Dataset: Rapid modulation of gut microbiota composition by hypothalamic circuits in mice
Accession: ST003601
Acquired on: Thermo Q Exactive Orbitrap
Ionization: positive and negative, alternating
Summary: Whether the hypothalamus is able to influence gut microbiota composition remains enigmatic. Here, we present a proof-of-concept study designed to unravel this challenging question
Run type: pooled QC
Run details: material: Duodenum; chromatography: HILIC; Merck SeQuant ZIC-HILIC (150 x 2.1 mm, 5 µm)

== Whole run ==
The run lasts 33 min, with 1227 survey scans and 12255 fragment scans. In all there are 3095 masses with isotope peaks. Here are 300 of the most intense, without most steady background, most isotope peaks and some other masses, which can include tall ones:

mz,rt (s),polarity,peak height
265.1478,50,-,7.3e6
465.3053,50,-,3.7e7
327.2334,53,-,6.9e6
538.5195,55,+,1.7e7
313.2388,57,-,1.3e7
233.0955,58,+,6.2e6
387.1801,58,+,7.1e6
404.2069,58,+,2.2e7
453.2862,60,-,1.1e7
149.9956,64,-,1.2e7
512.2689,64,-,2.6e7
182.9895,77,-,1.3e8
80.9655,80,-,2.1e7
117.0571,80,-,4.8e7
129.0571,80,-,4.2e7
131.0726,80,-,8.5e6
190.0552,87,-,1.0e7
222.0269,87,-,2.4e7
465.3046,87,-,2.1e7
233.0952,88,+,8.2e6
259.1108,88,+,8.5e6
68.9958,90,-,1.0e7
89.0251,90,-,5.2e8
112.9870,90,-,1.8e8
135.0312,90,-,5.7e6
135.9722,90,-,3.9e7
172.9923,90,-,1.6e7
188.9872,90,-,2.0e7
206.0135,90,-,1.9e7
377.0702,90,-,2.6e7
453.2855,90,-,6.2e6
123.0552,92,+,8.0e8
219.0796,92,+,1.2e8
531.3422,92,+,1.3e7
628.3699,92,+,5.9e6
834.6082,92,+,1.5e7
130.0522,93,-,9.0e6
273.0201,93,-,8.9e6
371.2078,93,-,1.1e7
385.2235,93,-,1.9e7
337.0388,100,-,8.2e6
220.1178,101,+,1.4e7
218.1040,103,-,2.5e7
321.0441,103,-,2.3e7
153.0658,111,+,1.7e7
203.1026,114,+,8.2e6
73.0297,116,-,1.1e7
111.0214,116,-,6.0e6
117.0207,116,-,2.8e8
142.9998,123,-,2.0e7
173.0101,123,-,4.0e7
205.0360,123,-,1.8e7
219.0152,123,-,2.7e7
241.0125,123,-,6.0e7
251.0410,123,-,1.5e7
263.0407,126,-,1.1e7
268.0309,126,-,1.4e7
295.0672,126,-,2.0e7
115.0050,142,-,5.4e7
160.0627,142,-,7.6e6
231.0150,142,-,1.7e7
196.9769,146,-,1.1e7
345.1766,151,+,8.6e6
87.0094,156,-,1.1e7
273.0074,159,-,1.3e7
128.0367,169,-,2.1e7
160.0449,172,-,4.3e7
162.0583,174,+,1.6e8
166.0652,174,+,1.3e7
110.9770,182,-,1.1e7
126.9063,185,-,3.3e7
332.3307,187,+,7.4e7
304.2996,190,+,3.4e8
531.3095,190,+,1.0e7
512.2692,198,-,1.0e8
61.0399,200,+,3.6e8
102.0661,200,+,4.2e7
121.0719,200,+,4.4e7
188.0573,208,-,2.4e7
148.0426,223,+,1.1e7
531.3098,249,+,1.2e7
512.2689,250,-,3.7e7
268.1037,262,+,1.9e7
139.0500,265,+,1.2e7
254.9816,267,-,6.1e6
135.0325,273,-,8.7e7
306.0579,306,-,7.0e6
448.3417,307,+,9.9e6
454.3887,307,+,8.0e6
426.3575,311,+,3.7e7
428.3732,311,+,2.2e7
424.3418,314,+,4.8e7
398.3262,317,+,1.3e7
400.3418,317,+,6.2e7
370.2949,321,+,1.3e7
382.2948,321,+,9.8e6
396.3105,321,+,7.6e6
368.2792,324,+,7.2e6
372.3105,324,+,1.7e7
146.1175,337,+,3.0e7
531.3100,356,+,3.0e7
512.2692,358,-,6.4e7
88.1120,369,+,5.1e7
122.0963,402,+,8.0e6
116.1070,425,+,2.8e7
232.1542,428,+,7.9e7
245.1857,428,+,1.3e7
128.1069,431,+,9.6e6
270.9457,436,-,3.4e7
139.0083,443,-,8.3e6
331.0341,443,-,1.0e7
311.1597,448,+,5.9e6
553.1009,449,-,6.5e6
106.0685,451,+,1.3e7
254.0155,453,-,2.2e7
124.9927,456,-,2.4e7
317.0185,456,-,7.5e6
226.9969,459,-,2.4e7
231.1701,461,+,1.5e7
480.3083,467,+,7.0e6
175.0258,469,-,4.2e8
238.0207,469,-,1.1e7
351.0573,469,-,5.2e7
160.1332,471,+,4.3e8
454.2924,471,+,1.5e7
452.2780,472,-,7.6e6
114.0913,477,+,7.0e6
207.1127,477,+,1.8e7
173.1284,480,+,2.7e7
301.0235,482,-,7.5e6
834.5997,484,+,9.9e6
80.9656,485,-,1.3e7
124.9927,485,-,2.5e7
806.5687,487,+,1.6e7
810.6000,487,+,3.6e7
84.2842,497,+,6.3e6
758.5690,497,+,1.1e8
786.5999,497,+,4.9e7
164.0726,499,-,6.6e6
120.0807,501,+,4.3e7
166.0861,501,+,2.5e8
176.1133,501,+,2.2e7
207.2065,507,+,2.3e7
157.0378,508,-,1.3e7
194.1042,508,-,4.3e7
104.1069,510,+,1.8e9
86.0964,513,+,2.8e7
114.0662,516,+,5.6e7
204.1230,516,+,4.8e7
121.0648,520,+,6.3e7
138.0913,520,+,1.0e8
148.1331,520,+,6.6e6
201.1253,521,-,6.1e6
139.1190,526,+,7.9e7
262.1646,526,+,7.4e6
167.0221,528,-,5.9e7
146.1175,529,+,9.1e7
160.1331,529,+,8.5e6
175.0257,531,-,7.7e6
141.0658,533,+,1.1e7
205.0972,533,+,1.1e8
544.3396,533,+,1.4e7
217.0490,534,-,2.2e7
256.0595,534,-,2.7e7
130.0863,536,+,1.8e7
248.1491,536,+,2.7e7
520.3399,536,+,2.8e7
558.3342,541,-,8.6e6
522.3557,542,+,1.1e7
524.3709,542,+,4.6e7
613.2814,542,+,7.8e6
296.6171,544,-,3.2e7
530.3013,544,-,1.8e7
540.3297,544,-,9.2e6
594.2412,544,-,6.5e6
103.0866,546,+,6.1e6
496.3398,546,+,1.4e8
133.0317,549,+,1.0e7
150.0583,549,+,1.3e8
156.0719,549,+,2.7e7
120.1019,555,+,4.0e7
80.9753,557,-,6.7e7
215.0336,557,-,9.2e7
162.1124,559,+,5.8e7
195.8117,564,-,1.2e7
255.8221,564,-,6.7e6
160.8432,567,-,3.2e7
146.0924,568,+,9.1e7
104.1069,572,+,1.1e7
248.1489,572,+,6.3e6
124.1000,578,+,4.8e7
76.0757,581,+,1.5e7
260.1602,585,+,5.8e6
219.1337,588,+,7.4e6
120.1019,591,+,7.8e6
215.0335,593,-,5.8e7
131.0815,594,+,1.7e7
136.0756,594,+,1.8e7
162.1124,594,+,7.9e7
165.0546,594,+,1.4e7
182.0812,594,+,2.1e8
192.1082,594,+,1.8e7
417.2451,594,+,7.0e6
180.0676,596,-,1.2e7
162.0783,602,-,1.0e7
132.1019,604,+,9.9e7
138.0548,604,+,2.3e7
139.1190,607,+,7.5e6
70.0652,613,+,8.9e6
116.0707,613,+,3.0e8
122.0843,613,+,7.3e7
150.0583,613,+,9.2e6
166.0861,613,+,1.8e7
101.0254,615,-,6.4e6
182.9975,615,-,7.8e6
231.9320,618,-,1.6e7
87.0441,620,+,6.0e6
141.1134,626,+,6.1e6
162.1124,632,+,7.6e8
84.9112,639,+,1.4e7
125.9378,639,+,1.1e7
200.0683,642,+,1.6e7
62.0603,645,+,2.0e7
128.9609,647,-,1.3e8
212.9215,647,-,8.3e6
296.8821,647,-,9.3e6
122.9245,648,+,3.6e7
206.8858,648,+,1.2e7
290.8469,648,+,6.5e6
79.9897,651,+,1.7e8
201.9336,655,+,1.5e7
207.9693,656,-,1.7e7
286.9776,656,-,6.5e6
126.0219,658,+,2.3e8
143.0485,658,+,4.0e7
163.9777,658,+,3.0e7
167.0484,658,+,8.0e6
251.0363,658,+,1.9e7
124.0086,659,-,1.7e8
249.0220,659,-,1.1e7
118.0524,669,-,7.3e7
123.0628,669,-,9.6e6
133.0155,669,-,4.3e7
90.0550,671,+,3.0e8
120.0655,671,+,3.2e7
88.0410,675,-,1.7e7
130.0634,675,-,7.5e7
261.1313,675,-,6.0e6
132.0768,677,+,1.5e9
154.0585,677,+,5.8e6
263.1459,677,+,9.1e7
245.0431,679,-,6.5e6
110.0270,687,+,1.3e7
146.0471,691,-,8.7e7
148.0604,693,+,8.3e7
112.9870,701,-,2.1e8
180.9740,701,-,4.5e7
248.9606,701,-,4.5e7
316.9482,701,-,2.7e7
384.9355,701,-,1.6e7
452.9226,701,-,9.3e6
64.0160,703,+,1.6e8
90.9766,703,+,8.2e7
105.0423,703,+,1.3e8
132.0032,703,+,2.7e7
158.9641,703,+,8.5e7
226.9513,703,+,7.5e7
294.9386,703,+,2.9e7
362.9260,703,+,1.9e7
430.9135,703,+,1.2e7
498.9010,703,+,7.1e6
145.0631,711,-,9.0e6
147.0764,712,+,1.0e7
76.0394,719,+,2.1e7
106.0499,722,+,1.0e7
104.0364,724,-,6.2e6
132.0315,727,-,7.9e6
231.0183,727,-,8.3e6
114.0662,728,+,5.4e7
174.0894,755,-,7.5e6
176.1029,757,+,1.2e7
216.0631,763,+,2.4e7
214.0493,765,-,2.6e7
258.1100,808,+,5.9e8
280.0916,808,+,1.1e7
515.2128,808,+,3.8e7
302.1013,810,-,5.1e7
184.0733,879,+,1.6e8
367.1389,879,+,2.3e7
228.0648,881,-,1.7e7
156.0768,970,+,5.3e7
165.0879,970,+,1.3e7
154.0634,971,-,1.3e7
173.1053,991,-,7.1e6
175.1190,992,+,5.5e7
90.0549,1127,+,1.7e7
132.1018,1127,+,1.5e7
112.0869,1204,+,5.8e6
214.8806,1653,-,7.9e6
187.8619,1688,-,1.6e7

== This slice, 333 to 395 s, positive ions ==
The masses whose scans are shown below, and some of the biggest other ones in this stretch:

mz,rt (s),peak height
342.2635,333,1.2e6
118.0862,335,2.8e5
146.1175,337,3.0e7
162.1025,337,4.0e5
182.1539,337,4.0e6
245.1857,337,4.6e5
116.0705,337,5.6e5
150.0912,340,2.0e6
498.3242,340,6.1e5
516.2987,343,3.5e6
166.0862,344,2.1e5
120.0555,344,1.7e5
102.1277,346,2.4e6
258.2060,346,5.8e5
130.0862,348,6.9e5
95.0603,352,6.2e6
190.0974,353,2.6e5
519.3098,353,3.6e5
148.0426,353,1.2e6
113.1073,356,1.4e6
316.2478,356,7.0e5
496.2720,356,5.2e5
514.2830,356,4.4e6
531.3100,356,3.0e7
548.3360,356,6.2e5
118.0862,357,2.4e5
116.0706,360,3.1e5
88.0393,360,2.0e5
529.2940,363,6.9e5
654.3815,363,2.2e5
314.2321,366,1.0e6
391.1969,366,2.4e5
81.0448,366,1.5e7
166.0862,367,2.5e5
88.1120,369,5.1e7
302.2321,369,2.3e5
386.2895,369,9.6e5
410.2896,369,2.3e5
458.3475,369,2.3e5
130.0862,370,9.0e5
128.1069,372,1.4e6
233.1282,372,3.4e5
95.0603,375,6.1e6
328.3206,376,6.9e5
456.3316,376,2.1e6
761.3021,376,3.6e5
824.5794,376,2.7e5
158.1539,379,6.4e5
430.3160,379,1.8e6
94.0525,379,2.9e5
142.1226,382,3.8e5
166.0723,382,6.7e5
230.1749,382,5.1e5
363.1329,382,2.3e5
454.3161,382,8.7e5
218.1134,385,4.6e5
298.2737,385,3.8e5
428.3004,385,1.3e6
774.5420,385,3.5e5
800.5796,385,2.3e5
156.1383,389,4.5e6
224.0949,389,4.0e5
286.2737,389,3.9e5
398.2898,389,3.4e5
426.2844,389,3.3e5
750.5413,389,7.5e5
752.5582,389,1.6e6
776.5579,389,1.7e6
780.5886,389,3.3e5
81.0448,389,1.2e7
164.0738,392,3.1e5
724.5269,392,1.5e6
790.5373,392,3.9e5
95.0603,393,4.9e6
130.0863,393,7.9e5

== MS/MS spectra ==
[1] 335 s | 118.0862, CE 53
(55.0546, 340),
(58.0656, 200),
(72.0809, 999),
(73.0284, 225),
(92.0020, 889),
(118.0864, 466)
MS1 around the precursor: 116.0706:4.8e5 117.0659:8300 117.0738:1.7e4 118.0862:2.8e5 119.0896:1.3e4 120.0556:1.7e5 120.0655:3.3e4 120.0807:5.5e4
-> The ion is C5H12NO2+.
Fragment ions:
55.0546: C4H7+ (loss of CH5NO2)
58.0656: C3H8N+ (loss of C2H4O2)
72.0809: C4H10N+ (loss of CH2O2)
73.0284: C3H5O2+ (loss of C2H7N)
118.0864: C5H12NO2+ precursor

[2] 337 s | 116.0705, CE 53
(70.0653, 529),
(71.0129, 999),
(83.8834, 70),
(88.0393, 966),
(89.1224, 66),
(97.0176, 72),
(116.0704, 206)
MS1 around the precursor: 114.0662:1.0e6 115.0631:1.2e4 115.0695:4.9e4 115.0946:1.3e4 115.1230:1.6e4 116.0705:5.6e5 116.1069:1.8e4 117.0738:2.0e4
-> C5H10NO2+; most likely C5H9NO2 as [M+H]+. No structure assigned.
Fragment ions:
70.0653: C4H8N+ (loss of CH2O2)
71.0129: C3H3O2+ (loss of C2H7N)
88.0393: C3H6NO2+ (loss of C2H4)
116.0704: C5H10NO2+ precursor

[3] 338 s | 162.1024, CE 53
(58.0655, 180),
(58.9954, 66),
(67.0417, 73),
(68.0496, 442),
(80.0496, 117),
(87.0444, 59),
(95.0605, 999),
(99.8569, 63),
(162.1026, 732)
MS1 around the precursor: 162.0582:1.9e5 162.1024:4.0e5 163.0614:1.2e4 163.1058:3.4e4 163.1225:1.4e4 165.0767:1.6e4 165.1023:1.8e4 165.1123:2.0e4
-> C9H12N3+; most likely C9H11N3 as [M+H]+. No structure assigned.
Structure candidates for C9H11N3 [M+H]+, most likely first:
5-(2-pyrrol-1-ylethyl)-1H-imidazole, c1ccn(CCc2cnc[nH]2)c1: 0.45
not listed: 0.55
Fragment ions:
58.0655: C3H8N+
68.0496: C4H6N+ (loss of C5H6N2)
80.0496: C5H6N+ (loss of C4H6N2)
95.0605: C5H7N2+ (loss of C4H5N)
162.1026: C9H12N3+ precursor

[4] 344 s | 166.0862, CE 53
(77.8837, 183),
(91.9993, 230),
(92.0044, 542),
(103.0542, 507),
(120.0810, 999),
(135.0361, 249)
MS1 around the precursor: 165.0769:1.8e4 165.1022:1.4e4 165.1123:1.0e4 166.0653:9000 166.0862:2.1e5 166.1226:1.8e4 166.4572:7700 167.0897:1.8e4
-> C9H12NO2+; most likely C9H11NO2 as [M+H]+. No structure assigned.
Structure candidates for C9H11NO2 [M+H]+, most likely first:
Phenylalanine, NC(Cc1ccccc1)C(=O)O: 0.47
not listed: 0.53
Fragment ions:
103.0542: C8H7+ (loss of CH5NO2)
120.0810: C8H10N+ (loss of CH2O2)

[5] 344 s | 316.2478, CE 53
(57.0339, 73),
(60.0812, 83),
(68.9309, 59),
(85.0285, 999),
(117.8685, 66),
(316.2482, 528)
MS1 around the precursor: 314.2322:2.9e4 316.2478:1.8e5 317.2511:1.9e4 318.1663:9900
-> The ion is C17H34NO4+. Likely class: Fatty Acyls.
Fragment ions:
57.0339: C3H5O+
60.0812: C3H10N+
85.0285: C4H5O2+
316.2482: C17H34NO4+ precursor

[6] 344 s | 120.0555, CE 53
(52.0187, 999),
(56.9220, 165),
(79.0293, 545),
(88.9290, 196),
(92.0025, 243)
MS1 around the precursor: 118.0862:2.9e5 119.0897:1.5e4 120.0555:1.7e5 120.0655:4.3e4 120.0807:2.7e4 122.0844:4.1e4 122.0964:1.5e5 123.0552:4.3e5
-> The ion is C6H6N3+.
Fragment ions:
52.0187: C3H2N+ (loss of C3H4N2)
79.0293: C4H3N2+ (loss of C2H3N)

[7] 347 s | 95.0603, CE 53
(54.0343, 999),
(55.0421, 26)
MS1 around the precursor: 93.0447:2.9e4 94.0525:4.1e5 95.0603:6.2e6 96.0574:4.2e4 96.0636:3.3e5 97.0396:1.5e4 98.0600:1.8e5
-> The ion is C5H7N2+.
Fragment ions:
54.0343: C3H4N+ (loss of C2H3N)

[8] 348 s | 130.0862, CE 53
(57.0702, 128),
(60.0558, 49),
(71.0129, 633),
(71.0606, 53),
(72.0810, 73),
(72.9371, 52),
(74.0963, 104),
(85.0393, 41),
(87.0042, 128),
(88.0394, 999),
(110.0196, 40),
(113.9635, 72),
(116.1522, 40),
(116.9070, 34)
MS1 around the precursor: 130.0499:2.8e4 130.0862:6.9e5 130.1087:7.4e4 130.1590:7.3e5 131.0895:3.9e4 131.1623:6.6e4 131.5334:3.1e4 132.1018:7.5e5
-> C6H12NO2+; most likely C6H11NO2 as [M+H]+. No structure assigned.
Structure candidates for C6H11NO2 [M+H]+, most likely first:
CC(C)NC(=O)C=CO (in silico): 0.09
3-propoxyprop-2-enamide, CCCOC=CC(N)=O: 0.03
3-hydroxy-N-propylprop-2-enamide, CCCNC(=O)C=CO: 0.03
not listed: 0.85
Fragment ions:
57.0702: C4H9+ (loss of C2H3NO2)
71.0129: C3H3O2+ (loss of C3H9N)
72.0810: C4H10N+ (loss of C2H2O2)
74.0963: C4H12N+ (loss of C2O2)
88.0394: C3H6NO2+ (loss of C3H6)

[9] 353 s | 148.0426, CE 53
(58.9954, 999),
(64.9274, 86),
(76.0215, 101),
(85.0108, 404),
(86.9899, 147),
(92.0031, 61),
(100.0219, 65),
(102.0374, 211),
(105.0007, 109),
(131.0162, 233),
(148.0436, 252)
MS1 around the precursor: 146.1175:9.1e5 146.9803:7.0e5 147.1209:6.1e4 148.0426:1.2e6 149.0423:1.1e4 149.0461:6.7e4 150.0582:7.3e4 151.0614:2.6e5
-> The ion is C5H10NO2S+. Likely class: Carboxylic acids and derivatives.
Fragment ions:
58.9954: C2H3S+ (loss of C3H7NO2)
76.0215: C2H6NS+ (loss of C3H4O2)
85.0108: C4H5S+ (loss of CH5NO2)
86.9899: C3H3OS+ (loss of C2H7NO)
100.0219: C4H6NS+ (loss of CH4O2)
102.0374: C4H8NS+ (loss of CH2O2)
105.0007: C3H5O2S+ (loss of C2H5N)
131.0162: C5H7O2S+ (loss of NH3)
148.0436: C5H10NO2S+ precursor

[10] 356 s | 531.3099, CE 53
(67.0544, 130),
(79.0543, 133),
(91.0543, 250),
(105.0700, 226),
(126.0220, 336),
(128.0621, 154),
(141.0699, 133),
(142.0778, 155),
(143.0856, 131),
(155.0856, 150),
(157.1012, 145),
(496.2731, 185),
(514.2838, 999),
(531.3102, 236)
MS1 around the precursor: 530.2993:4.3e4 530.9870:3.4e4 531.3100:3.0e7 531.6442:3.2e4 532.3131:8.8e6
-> Best ion formula, uncertain: C26H47N2O7S+. Another ion of the same compound would help confirm this.
Fragment ions:
67.0544: C5H7+
79.0543: C6H7+
91.0543: C7H7+
105.0700: C8H9+
126.0220: C2H8NO3S+
128.0621: C10H8+•
141.0699: C11H9+
142.0778: C11H10+•
143.0856: C11H11+
155.0856: C12H11+
157.1012: C12H13+
496.2731: C26H42NO6S+ (loss of H2O + NH3)
514.2838: C26H44NO7S+ (loss of NH3)
531.3102: C26H47N2O7S+ precursor

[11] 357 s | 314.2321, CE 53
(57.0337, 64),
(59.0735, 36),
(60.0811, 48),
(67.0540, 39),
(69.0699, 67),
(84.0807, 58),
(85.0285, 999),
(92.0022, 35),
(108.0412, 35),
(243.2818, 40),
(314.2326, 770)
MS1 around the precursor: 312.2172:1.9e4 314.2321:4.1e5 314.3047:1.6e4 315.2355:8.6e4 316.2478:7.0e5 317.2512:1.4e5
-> The ion is C17H32NO4+.
Fragment ions:
57.0337: C3H5O+
60.0811: C3H10N+
69.0699: C5H9+
84.0807: C5H10N+
85.0285: C4H5O2+
314.2326: C17H32NO4+ precursor

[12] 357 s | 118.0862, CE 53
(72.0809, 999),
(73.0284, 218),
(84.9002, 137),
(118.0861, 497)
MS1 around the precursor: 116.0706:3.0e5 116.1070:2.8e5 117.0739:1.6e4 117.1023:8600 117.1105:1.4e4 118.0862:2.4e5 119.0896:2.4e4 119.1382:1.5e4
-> The ion is C5H12NO2+. Likely class: Carboxylic acids and derivatives.
Fragment ions:
72.0809: C4H10N+ (loss of CH2O2)
73.0284: C3H5O2+ (loss of C2H7N)
118.0861: C5H12NO2+ precursor

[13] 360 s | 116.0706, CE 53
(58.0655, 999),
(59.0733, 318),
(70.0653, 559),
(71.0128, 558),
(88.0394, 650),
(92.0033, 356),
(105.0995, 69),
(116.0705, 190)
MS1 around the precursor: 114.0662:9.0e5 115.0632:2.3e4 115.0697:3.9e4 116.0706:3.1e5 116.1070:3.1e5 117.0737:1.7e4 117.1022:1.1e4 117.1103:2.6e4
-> C5H10NO2+; most likely C5H9NO2 as [M+H]+. No structure assigned.
Fragment ions:
58.0655: C3H8N+ (loss of C2H2O2)
70.0653: C4H8N+ (loss of CH2O2)
71.0128: C3H3O2+ (loss of C2H7N)
88.0394: C3H6NO2+ (loss of C2H4)
116.0705: C5H10NO2+ precursor

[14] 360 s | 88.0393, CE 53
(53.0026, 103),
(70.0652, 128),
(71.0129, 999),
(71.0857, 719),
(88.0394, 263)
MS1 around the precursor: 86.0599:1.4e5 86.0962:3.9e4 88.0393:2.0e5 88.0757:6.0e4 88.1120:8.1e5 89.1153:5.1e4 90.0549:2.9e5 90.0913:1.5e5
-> The ion is C3H6NO2+.
Fragment ions:
53.0026: C3HO+ (loss of H2O + NH3)
71.0129: C3H3O2+ (loss of NH3)
88.0394: C3H6NO2+ precursor

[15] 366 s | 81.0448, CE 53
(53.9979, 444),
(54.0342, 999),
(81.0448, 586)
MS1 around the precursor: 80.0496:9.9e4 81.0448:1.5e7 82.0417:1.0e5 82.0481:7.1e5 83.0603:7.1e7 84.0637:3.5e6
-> C4H5N2+; most likely C4H4N2 as [M+H]+. No structure assigned.
Fragment ions:
54.0342: C3H4N+ (loss of HCN)
81.0448: C4H5N2+ precursor

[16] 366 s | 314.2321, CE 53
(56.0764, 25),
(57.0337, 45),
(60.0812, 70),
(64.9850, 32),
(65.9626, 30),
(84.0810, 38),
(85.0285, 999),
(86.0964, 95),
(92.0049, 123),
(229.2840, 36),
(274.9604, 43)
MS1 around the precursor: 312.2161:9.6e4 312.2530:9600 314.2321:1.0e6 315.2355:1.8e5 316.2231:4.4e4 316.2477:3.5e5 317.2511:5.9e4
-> The ion is C17H32NO4+. Likely class: Fatty Acyls.
Fragment ions:
57.0337: C3H5O+
60.0812: C3H10N+
85.0285: C4H5O2+
86.0964: C5H12N+

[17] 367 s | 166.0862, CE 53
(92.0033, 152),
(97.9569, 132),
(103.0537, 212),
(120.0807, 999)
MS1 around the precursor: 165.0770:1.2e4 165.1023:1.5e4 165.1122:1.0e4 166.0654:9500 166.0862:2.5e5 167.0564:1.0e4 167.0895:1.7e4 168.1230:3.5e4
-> C9H12NO2+; most likely C9H11NO2 as [M+H]+. No structure assigned.
Structure candidates for C9H11NO2 [M+H]+, most likely first:
Phenylalanine, NC(Cc1ccccc1)C(=O)O: 0.34
not listed: 0.66
Fragment ions:
103.0537: C8H7+ (loss of CH5NO2)
120.0807: C8H10N+ (loss of CH2O2)

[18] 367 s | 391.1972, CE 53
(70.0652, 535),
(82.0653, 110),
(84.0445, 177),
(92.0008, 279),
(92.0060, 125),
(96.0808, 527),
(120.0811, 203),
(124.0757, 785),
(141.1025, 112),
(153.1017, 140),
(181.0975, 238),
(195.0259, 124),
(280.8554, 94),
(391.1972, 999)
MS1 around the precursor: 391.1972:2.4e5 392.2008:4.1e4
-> C19H27N4O5+; most likely C19H26N4O5 as [M+H]+. No structure assigned.
Fragment ions:
70.0652: C4H8N+
82.0653: C5H8N+
84.0445: C4H6NO+
92.0008: C4N2O+•
96.0808: C6H10N+
120.0811: C8H10N+
124.0757: C7H10NO+
141.1025: C7H13N2O+
153.1017: C8H13N2O+
181.0975: C9H13N2O2+
391.1972: C19H27N4O5+ precursor

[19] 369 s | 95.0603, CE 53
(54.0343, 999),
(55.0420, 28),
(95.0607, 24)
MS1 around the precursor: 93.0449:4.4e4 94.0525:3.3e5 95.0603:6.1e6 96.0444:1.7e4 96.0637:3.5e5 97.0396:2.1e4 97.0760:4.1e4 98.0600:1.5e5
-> The ion is C5H7N2+.
Fragment ions:
54.0343: C3H4N+ (loss of C2H3N)
95.0607: C5H7N2+ precursor

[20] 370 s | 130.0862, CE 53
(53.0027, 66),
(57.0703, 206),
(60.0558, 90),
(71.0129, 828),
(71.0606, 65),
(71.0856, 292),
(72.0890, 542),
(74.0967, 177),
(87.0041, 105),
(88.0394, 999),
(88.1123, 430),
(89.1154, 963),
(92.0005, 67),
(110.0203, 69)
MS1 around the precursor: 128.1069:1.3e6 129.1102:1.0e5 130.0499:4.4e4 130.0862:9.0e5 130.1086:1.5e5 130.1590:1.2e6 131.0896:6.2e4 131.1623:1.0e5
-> The ion is C6H12NO2+. Possibly formed in the source.
Fragment ions:
53.0027: C3HO+
57.0703: C4H9+ (loss of C2H3NO2)
71.0129: C3H3O2+ (loss of C3H9N)
71.0856: C5H11+ (loss of CHNO2)
74.0967: C4H12N+ (loss of C2O2)
88.0394: C3H6NO2+ (loss of C3H6)

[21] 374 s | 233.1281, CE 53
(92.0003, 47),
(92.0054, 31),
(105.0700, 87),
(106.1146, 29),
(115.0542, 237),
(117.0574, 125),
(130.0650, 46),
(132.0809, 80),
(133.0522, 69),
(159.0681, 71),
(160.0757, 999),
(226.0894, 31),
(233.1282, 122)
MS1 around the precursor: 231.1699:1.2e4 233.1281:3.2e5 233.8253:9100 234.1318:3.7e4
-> C13H17N2O2+; most likely C13H16N2O2 as [M+H]+. No structure assigned. Likely class: Indoles and derivatives.
Fragment ions:
105.0700: C8H9+
115.0542: C9H7+
117.0574: C8H7N+•
130.0650: C9H8N+
132.0809: C9H10N+
160.0757: C10H10NO+ (loss of C3H7NO)
233.1282: C13H17N2O2+ precursor

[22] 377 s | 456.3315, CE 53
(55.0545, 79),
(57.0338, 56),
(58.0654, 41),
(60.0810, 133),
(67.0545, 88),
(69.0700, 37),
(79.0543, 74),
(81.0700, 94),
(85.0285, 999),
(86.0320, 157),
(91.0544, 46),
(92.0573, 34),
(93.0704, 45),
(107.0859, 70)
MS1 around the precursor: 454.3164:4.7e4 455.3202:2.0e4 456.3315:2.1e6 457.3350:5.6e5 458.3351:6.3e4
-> acylcarnitine; CAR 18:2;O2; C25H45NO6; [M+H]+.
Fragment ions:
55.0545: C4H7+
57.0338: C3H5O+
58.0654: C3H8N+
60.0810: C3H10N+
67.0545: C5H7+
79.0543: C6H7+
81.0700: C6H9+
85.0285: C4H5O2+
91.0544: C7H7+
93.0704: C7H9+
107.0859: C8H11+

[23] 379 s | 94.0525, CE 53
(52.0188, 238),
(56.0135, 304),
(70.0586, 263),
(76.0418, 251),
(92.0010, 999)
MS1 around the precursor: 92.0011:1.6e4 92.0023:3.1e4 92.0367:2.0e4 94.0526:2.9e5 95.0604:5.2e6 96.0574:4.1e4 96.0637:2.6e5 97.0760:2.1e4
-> Neutral losses: H2O to 76.0418.

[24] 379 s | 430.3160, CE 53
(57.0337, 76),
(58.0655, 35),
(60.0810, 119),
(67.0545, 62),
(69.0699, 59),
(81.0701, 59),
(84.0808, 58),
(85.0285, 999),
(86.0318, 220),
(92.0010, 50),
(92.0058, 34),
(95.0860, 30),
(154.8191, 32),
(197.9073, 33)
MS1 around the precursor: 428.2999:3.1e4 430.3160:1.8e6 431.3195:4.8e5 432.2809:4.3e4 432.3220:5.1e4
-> CAR 16:1;O2, C23H43NO6, [M+H]+; acylcarnitine by its class-specific fragments.
Fragment ions:
57.0337: C3H5O+
60.0810: C3H10N+
67.0545: C5H7+
69.0699: C5H9+
81.0701: C6H9+
84.0808: C5H10N+
85.0285: C4H5O2+

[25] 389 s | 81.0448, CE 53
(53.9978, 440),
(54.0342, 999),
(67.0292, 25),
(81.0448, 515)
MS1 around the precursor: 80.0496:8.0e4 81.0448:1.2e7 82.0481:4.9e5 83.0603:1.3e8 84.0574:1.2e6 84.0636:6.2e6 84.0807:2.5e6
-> C4H5N2+; most likely C4H4N2 as [M+H]+. No structure assigned.
Fragment ions:
54.0342: C3H4N+ (loss of HCN)
81.0448: C4H5N2+ precursor

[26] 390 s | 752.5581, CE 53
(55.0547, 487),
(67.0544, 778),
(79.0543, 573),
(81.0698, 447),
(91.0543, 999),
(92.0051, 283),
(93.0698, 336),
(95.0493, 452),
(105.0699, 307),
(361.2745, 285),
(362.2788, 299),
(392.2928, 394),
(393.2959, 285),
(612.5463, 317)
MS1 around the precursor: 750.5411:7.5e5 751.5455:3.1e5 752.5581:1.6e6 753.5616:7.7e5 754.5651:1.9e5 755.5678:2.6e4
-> The ion is C43H79NO7P+. Likely class: Glycerophospholipids.
Fragment ions:
55.0547: C4H7+
67.0544: C5H7+
79.0543: C6H7+
81.0698: C6H9+
91.0543: C7H7+
93.0698: C7H9+
95.0493: C6H7O+
105.0699: C8H9+
361.2745: C23H37O3+
392.2928: C20H43NO4P+

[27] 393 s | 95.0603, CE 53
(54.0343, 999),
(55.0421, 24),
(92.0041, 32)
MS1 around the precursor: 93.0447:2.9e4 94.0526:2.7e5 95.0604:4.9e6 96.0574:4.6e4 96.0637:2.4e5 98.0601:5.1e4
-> The ion is C5H7N2+.
Fragment ions:
54.0343: C3H4N+ (loss of C2H3N)

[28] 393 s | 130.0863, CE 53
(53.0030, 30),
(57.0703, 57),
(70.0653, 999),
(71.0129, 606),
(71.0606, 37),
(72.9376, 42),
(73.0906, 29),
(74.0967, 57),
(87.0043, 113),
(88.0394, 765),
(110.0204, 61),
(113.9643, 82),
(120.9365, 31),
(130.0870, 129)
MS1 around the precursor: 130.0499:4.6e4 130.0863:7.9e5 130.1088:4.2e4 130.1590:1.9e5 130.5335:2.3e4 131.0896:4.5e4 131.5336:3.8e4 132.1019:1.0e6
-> C6H12NO2+; most likely C6H11NO2 as [M+H]+. No structure assigned.
Structure candidates for C6H11NO2 [M+H]+, most likely first:
3-iminohexanoic acid, CCCC(=N)CC(=O)O: 0.05
O=C(O)CC1CCCN1: 0.05
not listed: 0.90
Fragment ions:
57.0703: C4H9+ (loss of C2H3NO2)
70.0653: C4H8N+ (loss of C2H4O2)
71.0129: C3H3O2+ (loss of C3H9N)
74.0967: C4H12N+ (loss of C2O2)
88.0394: C3H6NO2+ (loss of C3H6)
130.0870: C6H12NO2+ precursor

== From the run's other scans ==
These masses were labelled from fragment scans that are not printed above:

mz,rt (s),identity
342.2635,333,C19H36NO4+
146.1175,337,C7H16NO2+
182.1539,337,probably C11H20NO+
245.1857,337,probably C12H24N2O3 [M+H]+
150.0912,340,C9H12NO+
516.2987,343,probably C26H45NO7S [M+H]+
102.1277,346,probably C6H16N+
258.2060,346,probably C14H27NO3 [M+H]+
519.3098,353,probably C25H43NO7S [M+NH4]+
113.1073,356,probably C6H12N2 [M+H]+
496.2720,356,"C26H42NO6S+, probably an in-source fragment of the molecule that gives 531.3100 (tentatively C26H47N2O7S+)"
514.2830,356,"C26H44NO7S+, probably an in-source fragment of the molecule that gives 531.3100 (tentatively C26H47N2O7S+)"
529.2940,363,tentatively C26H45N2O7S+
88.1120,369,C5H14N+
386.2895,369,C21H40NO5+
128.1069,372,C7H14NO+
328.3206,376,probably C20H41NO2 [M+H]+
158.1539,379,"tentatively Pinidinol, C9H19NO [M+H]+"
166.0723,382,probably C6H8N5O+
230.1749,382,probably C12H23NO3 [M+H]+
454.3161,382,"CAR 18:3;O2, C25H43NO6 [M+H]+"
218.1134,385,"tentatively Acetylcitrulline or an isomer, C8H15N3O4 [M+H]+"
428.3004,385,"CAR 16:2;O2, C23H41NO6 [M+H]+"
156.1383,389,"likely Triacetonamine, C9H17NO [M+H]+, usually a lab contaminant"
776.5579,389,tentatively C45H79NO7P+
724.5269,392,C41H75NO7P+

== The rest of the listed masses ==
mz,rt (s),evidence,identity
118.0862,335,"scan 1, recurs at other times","C5H12NO2+ (perhaps background, or a peak's tail)"
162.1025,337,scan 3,probably C9H11N3 [M+H]+
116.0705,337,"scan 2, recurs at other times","probably C5H9NO2 [M+H]+ (perhaps background, or a peak's tail)"
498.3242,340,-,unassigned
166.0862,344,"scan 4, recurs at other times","probably C9H11NO2 [M+H]+ (perhaps background, or a peak's tail)"
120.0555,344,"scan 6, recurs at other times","C6H6N3+ (perhaps background, or a peak's tail)"
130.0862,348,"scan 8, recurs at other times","probably C6H11NO2 [M+H]+ (perhaps background, or a peak's tail)"
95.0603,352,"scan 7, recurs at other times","C5H7N2+ (perhaps background, or a peak's tail)"
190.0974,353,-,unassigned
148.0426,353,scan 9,C5H10NO2S+
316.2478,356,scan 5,C17H34NO4+
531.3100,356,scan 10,tentatively C26H47N2O7S+
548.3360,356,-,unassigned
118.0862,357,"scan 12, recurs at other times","C5H12NO2+ (perhaps background, or a peak's tail)"
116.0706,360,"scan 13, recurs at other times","probably C5H9NO2 [M+H]+ (perhaps background, or a peak's tail)"
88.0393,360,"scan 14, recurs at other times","C3H6NO2+ (perhaps background, or a peak's tail)"
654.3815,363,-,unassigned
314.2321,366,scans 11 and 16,C17H32NO4+
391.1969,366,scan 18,probably C19H26N4O5 [M+H]+
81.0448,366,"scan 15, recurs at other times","probably C4H4N2 [M+H]+ (perhaps background, or a peak's tail)"
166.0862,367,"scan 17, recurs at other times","probably C9H11NO2 [M+H]+ (perhaps background, or a peak's tail)"
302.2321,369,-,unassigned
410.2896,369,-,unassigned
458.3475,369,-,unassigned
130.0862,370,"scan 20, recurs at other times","C6H12NO2+ (perhaps background, or a peak's tail)"
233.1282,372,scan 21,probably C13H16N2O2 [M+H]+
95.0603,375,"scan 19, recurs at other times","C5H7N2+ (perhaps background, or a peak's tail)"
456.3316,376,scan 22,"CAR 18:2;O2, C25H45NO6 [M+H]+"
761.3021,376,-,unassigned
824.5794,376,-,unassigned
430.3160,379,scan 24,"CAR 16:1;O2, C23H43NO6 [M+H]+"
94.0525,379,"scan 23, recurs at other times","unassigned (perhaps background, or a peak's tail)"
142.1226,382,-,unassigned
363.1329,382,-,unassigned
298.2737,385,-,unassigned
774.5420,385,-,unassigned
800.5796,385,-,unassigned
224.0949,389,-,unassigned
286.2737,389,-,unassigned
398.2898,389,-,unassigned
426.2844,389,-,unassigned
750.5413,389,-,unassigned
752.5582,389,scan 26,C43H79NO7P+
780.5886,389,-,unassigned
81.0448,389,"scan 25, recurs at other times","probably C4H4N2 [M+H]+ (perhaps background, or a peak's tail)"
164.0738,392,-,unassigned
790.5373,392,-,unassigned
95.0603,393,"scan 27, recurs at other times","C5H7N2+ (perhaps background, or a peak's tail)"
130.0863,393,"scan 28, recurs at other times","probably C6H11NO2 [M+H]+ (perhaps background, or a peak's tail)"